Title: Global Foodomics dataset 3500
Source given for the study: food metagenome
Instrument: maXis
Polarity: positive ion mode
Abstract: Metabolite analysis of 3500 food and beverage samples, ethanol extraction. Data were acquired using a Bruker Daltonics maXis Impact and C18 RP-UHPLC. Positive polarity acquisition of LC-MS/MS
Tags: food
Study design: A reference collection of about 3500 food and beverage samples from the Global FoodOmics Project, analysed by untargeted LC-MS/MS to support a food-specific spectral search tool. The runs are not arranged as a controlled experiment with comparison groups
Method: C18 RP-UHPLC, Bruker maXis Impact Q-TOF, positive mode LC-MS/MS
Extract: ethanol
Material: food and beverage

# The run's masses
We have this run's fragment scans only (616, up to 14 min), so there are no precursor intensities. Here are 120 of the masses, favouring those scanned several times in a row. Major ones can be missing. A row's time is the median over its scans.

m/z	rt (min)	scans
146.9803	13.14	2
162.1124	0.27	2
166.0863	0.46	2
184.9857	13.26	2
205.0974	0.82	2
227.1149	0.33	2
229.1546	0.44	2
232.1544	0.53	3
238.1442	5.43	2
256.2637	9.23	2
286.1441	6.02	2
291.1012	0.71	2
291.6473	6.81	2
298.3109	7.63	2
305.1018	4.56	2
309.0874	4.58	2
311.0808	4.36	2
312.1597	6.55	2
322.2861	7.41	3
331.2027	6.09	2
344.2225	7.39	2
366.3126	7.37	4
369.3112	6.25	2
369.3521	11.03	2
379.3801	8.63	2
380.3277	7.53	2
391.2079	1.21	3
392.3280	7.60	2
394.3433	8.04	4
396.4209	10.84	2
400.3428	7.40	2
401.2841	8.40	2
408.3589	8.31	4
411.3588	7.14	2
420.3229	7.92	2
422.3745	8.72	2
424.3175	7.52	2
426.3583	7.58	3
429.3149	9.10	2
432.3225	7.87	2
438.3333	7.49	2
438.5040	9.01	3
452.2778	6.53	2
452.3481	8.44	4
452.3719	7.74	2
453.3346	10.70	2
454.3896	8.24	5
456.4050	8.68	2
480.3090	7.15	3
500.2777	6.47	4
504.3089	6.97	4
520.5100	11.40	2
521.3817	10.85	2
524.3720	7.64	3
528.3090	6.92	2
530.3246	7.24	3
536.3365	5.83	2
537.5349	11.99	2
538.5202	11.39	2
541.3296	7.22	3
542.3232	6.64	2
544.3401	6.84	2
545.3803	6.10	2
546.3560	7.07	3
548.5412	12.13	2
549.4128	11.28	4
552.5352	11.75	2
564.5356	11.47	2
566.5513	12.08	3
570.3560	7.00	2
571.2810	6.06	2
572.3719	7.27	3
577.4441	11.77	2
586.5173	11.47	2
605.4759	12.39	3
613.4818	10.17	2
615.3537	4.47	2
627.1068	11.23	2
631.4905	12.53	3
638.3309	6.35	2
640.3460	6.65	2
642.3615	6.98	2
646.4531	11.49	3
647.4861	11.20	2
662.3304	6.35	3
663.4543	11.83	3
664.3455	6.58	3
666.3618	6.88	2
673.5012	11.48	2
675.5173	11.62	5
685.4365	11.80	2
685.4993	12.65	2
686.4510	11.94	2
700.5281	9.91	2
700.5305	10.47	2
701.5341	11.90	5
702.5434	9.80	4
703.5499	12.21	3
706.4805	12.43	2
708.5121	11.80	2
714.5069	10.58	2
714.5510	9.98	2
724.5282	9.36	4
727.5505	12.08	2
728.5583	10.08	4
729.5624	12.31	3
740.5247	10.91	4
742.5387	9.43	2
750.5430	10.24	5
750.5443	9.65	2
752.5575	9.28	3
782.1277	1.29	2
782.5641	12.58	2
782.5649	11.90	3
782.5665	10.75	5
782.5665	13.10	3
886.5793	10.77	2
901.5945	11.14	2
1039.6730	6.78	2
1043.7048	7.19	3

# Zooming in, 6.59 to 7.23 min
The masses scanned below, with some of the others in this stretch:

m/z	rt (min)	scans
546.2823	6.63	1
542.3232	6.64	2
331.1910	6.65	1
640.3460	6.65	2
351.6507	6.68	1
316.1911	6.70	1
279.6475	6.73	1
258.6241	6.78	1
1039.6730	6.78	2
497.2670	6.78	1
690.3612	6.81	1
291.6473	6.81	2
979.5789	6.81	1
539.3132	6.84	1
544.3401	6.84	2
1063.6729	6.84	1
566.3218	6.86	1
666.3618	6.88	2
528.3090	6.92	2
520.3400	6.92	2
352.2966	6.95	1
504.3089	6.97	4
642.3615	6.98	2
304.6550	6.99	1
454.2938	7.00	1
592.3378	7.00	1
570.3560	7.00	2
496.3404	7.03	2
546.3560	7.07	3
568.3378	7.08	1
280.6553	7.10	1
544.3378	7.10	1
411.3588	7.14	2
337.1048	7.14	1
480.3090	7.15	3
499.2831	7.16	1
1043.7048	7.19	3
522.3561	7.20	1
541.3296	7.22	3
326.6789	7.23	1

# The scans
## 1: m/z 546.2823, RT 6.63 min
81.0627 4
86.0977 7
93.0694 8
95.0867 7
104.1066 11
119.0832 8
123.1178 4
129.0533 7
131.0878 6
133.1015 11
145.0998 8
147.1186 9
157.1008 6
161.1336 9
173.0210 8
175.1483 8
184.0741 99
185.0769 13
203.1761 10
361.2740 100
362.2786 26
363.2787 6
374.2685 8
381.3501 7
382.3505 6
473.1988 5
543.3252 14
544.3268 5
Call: C26H45NO9P+; most likely C26H44NO9P as [M+H]+. No structure assigned. Class: Glycerophospholipids.
Peak formulas, by exact mass: 93.0694 C7H9+; 104.1066 C5H14NO+; 123.1178 C9H15+; 133.1015 C10H13+; 157.1008 C12H13+; 161.1336 C12H17+; 173.0210 C3H10O6P+; 175.1483 C13H19+; 184.0741 C5H15NO4P+; 361.2740 C23H37O3+; 374.2685 C23H36NO3+

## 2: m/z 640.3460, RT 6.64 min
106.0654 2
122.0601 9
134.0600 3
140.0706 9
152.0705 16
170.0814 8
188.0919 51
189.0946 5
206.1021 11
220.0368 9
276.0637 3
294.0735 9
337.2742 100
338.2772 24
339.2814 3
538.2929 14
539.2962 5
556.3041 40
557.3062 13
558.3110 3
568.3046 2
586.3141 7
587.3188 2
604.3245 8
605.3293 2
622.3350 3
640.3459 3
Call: C29H55NO12P+; most likely C29H54NO12P as [M+H]+. No structure assigned. Class: Glycerophospholipids.
Chance of each structure for C29H54NO12P [M+H]+: 44% CCCCCC=CCC=CCCCCCCCC(=O)OCC(O)COP(=O)(O)OCCNCC1(O)OCC(O)C(O)C1O; 27% CCCCCC=CCC=CCCCCCCCC(=O)OC(CO)COP(=O)(O)OCCNCC1(O)OCC(O)C(O)C1O; 6% Hexosyl LPE 18:2, CCCCCC=CCC=CCCCCCCCC(=O)OC(CO)COP(=O)(O)OCCNC1OC(CO)C(O)C(O)C1O; 23% not listed
Peak formulas, by exact mass: 122.0601 C7H8NO+; 140.0706 C7H10NO2+; 152.0705 C8H10NO2+; 170.0814 C8H12NO3+; 188.0919 C8H14NO4+; 206.1021 C8H16NO5+; 220.0368 C7H11NO5P+; 294.0735 C10H17NO7P+; 337.2742 C21H37O3+; 538.2929 C28H45NO7P+; 556.3041 C28H47NO8P+; 586.3141 C29H49NO9P+ (loss of 3 H2O); 604.3245 C29H51NO10P+ (loss of 2 H2O); 640.3459 C29H55NO12P+ (precursor)

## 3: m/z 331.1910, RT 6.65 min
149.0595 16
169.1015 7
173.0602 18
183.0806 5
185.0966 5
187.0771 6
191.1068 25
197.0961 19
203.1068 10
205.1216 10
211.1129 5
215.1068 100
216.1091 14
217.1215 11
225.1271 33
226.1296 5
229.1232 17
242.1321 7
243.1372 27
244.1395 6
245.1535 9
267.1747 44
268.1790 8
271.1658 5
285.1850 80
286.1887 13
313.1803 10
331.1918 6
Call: Composition C20H27O4+; not identified further. May be an in-source fragment.
Peak formulas, by exact mass: 149.0595 C9H9O2+; 169.1015 C13H13+; 173.0602 C11H9O2+; 183.0806 C13H11O+; 185.0966 C13H13O+; 191.1068 C12H15O2+; 197.0961 C14H13O+; 203.1068 C13H15O2+; 205.1216 C13H17O2+; 211.1129 C15H15O+; 215.1068 C14H15O2+; 225.1271 C16H17O+; 229.1232 C15H17O2+; 245.1535 C16H21O2+ (loss of C4H6O2); 267.1747 C19H23O+ (loss of CH2O2 + H2O); 285.1850 C19H25O2+ (loss of CH2O2); 313.1803 C20H25O3+ (loss of H2O); 331.1918 C20H27O4+ (precursor)

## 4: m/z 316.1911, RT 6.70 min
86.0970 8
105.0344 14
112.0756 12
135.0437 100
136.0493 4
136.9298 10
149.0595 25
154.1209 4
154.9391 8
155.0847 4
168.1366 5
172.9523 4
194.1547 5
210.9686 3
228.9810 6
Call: [M+H]+ of C19H25NO3, probably piperettine, O=C(CCCCC=Cc1ccc2c(c1)OCO2)N1CCCCC1. Class: Benzodioxoles.
Chance of each structure for C19H25NO3 [M+H]+: 77% piperettine, O=C(CCCCC=Cc1ccc2c(c1)OCO2)N1CCCCC1; 23% not listed
Peak formulas, by exact mass: 86.0970 C5H12N+ (piece *N1CCCCC1); 105.0344 C7H5O+; 112.0756 C6H10NO+ (piece *C(=O)N1CCCCC1); 135.0437 C8H7O2+; 149.0595 C9H9O2+ (piece *C=Cc1ccc2c(c1)OCO2); 194.1547 C12H20NO+ (piece *C=CCCCCC(=O)N1CCCCC1)

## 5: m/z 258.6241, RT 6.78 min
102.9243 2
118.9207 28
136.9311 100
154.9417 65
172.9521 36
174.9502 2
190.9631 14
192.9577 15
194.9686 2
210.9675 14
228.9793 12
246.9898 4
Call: Reads as inorganic or metal-containing ion.

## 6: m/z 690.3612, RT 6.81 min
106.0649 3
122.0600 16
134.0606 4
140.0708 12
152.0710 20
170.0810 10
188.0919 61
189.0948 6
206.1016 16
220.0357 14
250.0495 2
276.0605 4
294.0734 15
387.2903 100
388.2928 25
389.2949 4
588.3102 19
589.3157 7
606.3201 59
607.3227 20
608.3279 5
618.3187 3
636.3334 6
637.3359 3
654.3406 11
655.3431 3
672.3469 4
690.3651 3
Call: Precursor loses 2 H2O to 654.3406. Small ions: 152.0710 C8H10NO2+, 140.0708 C7H10NO2+, 122.0600 C7H8NO+. No confident formula. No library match.

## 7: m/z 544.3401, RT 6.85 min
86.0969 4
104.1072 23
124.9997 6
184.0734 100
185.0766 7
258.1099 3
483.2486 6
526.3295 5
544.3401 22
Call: Level 3: LPC 20:4 | C28H50NO7P | [M+H]+.
Peak formulas, by exact mass: 104.1072 C5H14NO+; 124.9997 C2H6O4P+; 184.0734 C5H15NO4P+; 526.3295 C28H49NO6P+ (loss of H2O); 544.3401 C28H51NO7P+ (precursor)

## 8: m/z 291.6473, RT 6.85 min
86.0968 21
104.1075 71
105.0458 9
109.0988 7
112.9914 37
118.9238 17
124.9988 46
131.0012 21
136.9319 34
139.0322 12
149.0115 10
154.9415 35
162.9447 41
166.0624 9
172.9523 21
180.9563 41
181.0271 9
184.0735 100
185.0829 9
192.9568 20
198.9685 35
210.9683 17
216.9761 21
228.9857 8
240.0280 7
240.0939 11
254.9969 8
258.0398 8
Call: Small ions: 86.0968 C5H12N+. No confident formula. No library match.

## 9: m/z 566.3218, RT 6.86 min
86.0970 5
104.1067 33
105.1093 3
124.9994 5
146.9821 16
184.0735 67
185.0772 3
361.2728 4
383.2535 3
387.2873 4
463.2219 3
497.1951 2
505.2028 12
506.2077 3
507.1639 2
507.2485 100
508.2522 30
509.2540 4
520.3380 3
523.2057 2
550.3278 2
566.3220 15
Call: Elutes with scan 7, and together they fit one molecule, C28H50NO7P, as [M+H]+ there and [M+Na]+ here. Tentatively the lipid LPC 20:4 (C28H50NO7P, [M+Na]+).
Peak formulas, by exact mass: 86.0970 C5H12N+; 104.1067 C5H14NO+; 146.9821 C2H5NaO4P+; 507.2485 C25H41NaO7P+ (loss of C3H9N); 566.3220 C28H50NNaO7P+ (precursor)

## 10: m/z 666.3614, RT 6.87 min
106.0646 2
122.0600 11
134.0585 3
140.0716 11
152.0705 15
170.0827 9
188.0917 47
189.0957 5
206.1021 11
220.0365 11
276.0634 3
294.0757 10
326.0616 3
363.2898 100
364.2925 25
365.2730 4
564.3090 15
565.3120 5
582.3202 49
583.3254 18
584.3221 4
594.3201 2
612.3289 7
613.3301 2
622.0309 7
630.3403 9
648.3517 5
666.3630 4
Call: Small ions: 152.0705 C8H10NO2+, 122.0600 C7H8NO+. No confident formula. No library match.

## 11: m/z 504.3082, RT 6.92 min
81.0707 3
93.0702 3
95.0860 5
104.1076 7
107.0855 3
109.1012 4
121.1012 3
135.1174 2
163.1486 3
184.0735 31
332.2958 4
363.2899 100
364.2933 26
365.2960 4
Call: Composition C25H47NO7P+; not identified further. Class: Glycerophospholipids.
Peak formulas, by exact mass: 95.0860 C7H11+; 104.1076 C5H14NO+; 184.0735 C5H15NO4P+; 332.2958 C22H38NO+; 363.2899 C23H39O3+

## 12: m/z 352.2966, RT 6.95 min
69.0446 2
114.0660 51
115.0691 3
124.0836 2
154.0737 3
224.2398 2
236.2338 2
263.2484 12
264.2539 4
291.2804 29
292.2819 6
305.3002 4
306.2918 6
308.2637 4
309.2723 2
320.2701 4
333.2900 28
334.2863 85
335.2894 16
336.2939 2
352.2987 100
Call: Precursor loses H2O to 334.2863. Candidate ion formulas, none certain: C20H38N3O2+, score 0.92. Top candidate: [M+H]+ of C20H37N3O2. If C20H38N3O2+: peaks explained: 334.2863 C20H36N3O+, 320.2701 C19H34N3O+, 306.2918 C19H36N3+, 291.2804 C19H35N2+, 263.2484 C17H31N2+, 114.0660 C4H8N3O+. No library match.

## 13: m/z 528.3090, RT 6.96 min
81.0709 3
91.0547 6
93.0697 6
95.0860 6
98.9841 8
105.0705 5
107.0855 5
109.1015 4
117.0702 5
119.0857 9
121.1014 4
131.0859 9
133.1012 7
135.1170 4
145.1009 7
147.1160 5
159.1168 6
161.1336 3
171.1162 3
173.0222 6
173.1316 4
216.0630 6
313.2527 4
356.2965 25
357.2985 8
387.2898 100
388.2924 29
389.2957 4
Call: Lipid: LPE 22:5 (C27H46NO7P, [M+H]+).
Peak formulas, by exact mass: 91.0547 C7H7+; 93.0697 C7H9+; 95.0860 C7H11+; 98.9841 H4O4P+; 105.0705 C8H9+; 107.0855 C8H11+; 117.0702 C9H9+; 119.0857 C9H11+; 121.1014 C9H13+; 131.0859 C10H11+; 133.1012 C10H13+; 135.1170 C10H15+; 145.1009 C11H13+; 159.1168 C12H15+; 173.0222 C3H10O6P+; 216.0630 C5H15NO6P+; 313.2527 C22H33O+; 356.2965 C24H38NO+; 387.2898 C25H39O3+

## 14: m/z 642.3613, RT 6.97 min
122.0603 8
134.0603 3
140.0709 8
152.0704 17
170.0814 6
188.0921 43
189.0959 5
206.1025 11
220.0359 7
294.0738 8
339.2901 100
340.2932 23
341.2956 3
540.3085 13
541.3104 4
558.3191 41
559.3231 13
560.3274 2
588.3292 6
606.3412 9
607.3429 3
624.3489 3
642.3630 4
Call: Small ions: 170.0814 C8H12NO3+, 140.0709 C7H10NO2+, 122.0603 C7H8NO+. No confident formula. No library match.

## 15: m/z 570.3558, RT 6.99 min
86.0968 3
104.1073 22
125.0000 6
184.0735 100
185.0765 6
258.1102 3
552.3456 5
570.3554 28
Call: Level 3: LPC 22:5 | C30H52NO7P | [M+H]+.
Peak formulas, by exact mass: 104.1073 C5H14NO+; 125.0000 C2H6O4P+; 184.0735 C5H15NO4P+; 552.3456 C30H51NO6P+ (loss of H2O); 570.3554 C30H53NO7P+ (precursor)

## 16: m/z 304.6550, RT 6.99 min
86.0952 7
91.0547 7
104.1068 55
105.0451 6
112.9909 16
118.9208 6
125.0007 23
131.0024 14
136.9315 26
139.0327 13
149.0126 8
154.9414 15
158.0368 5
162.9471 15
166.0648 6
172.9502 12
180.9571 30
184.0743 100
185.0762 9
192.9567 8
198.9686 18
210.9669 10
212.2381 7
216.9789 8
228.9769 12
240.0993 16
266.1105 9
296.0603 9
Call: Small ions: 104.1068 C5H14NO+, 91.0547 C7H7+. Possible markers: 104.1068 (choline). No confident formula. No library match.

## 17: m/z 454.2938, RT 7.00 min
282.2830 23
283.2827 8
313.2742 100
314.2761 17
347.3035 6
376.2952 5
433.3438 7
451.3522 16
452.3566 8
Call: [M+H]+ of LPE 16:0, C21H44NO7P (rule-based lipid annotation).
Peak formulas, by exact mass: 313.2742 C19H37O3+

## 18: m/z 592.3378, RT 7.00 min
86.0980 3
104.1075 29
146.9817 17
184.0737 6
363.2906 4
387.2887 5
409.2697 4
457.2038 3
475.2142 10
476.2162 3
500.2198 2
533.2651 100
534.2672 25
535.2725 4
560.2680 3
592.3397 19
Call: Elutes with scan 15, and together they fit one molecule, C30H52NO7P, as [M+H]+ there and [M+Na]+ here. Tentatively the lipid LPC 22:5 (C30H52NO7P, [M+Na]+).
Peak formulas, by exact mass: 104.1075 C5H14NO+; 146.9817 C2H5NaO4P+; 363.2906 C23H39O3+; 533.2651 C27H43NaO7P+ (loss of C3H9N); 592.3397 C30H52NNaO7P+ (precursor)

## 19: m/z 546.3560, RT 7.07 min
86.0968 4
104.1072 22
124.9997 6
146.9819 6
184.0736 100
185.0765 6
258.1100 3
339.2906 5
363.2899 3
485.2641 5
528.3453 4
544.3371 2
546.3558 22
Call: Likely the lipid LPC 20:3 (C28H52NO7P, [M+H]+).
Peak formulas, by exact mass: 86.0968 C5H12N+; 104.1072 C5H14NO+; 124.9997 C2H6O4P+; 184.0736 C5H15NO4P+; 339.2906 C21H39O3+; 528.3453 C28H51NO6P+ (loss of H2O); 546.3558 C28H53NO7P+ (precursor)

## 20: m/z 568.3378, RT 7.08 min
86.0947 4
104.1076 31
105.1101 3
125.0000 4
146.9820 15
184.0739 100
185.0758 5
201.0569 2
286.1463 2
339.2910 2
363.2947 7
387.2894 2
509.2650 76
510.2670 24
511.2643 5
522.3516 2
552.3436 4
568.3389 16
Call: Elutes with scan 19, and the two masses fit one molecule, C28H52NO7P, as [M+H]+ there and [M+Na]+ here. So this ion is probably C28H52NNaO7P+.
Peak formulas, by exact mass: 104.1076 C5H14NO+; 146.9820 C2H5NaO4P+; 509.2650 C25H43NaO7P+ (loss of C3H9N); 568.3389 C28H52NNaO7P+ (precursor)

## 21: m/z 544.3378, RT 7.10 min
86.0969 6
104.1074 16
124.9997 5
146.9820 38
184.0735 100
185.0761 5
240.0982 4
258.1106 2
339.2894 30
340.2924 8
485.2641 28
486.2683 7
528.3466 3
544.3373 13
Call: Composition C26H52NNaO7P+; not identified further. Class: Glycerophospholipids.
Peak formulas, by exact mass: 86.0969 C5H12N+; 104.1074 C5H14NO+; 146.9820 C2H5NaO4P+; 339.2894 C21H39O3+; 485.2641 C23H43NaO7P+ (loss of C3H9N)

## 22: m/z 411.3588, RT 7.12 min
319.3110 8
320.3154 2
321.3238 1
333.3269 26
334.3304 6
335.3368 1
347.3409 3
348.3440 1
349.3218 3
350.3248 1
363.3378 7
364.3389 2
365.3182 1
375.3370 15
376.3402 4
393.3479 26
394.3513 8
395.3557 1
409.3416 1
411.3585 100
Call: Best ion formula, uncertain: C24H47N2O3+.
Peak formulas, by exact mass: 319.3110 C21H39N2+ (loss of C3H8O3); 333.3269 C22H41N2+ (loss of C2H6O3); 349.3218 C22H41N2O+ (loss of C2H6O2); 363.3378 C23H43N2O+ (loss of CH4O2); 375.3370 C24H43N2O+ (loss of 2 H2O); 393.3479 C24H45N2O2+ (loss of H2O); 411.3585 C24H47N2O3+ (precursor)

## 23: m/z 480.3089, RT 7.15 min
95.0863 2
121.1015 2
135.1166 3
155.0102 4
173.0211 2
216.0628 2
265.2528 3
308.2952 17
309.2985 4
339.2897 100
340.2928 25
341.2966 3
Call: lysophosphatidylethanolamine; LPE 18:1; C23H46NO7P; [M+H]+.
Peak formulas, by exact mass: 155.0102 C3H8O5P+; 308.2952 C20H38NO+; 339.2897 C21H39O3+

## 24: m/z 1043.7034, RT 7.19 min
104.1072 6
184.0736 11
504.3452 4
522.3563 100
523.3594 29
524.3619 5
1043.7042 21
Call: Composition C52H105N2O14P2+; not identified further. Much of the strong signal is not assigned to this ion.

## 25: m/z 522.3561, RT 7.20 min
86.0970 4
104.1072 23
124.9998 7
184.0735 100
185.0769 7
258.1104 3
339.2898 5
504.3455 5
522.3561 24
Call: Fragments are those of a lysophosphatidylcholine. Mass fits LPC 18:1, C26H52NO7P, as [M+H]+.
Peak formulas, by exact mass: 104.1072 C5H14NO+; 124.9998 C2H6O4P+; 184.0735 C5H15NO4P+; 339.2898 C21H39O3+; 504.3455 C26H51NO6P+ (loss of H2O); 522.3561 C26H53NO7P+ (precursor)

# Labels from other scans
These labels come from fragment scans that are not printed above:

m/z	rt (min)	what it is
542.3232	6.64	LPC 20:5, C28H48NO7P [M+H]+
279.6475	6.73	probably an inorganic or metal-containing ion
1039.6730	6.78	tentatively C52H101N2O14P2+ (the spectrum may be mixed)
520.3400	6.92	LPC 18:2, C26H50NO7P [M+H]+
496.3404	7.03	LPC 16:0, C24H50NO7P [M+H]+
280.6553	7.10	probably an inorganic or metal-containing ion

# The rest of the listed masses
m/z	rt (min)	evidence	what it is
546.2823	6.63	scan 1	probably C26H44NO9P [M+H]+
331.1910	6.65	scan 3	C20H27O4+
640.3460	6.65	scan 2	probably C29H54NO12P [M+H]+
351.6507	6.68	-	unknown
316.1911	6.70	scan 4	likely piperettine, C19H25NO3 [M+H]+
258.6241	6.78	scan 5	probably an inorganic or metal-containing ion
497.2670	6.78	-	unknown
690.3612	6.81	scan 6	unknown
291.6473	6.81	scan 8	unknown
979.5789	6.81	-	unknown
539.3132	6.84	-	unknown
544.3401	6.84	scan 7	LPC 20:4, C28H50NO7P [M+H]+
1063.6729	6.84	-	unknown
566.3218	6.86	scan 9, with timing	probably [M+Na]+ of the molecule that gives 544.3401 (LPC 20:4)
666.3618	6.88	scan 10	unknown
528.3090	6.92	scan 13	LPE 22:5, C27H46NO7P [M+H]+
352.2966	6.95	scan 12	unknown
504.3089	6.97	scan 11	C25H47NO7P+
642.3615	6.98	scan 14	unknown
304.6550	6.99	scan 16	unknown
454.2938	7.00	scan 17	LPE 16:0, C21H44NO7P [M+H]+
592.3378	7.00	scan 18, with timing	probably [M+Na]+ of the molecule that gives 570.3560 (LPC 22:5)
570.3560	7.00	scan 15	LPC 22:5, C30H52NO7P [M+H]+
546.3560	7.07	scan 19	likely LPC 20:3, C28H52NO7P [M+H]+
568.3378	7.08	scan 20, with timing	probably [M+Na]+ of the molecule that gives 546.3560 (likely LPC 20:3)
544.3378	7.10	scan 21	C26H52NNaO7P+
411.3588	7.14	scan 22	tentatively C24H47N2O3+
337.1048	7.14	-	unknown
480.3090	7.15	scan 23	LPE 18:1, C23H46NO7P [M+H]+
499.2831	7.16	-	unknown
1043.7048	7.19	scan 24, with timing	probably [2M+H]+ of the molecule that gives 522.3561 (LPC 18:1)
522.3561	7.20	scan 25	LPC 18:1, C26H52NO7P [M+H]+
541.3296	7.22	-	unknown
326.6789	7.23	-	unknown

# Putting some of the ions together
- At 6.84 min, 2 masses probably come from one molecule, LPC 20:4 (C28H50NO7P): 544.3401 [M+H]+ and 566.3218 [M+Na]+.
- At 7.00 min, 2 masses probably come from one molecule, LPC 22:5 (C30H52NO7P): 570.3560 [M+H]+ and 592.3378 [M+Na]+.
- At 7.07 min, 2 masses probably come from one molecule, likely LPC 20:3 (C28H52NO7P): 546.3560 [M+H]+ and 568.3378 [M+Na]+.
- At 7.20 min, 2 masses probably come from one molecule, LPC 18:1 (C26H52NO7P): 522.3561 [M+H]+ and 1043.7048 [2M+H]+.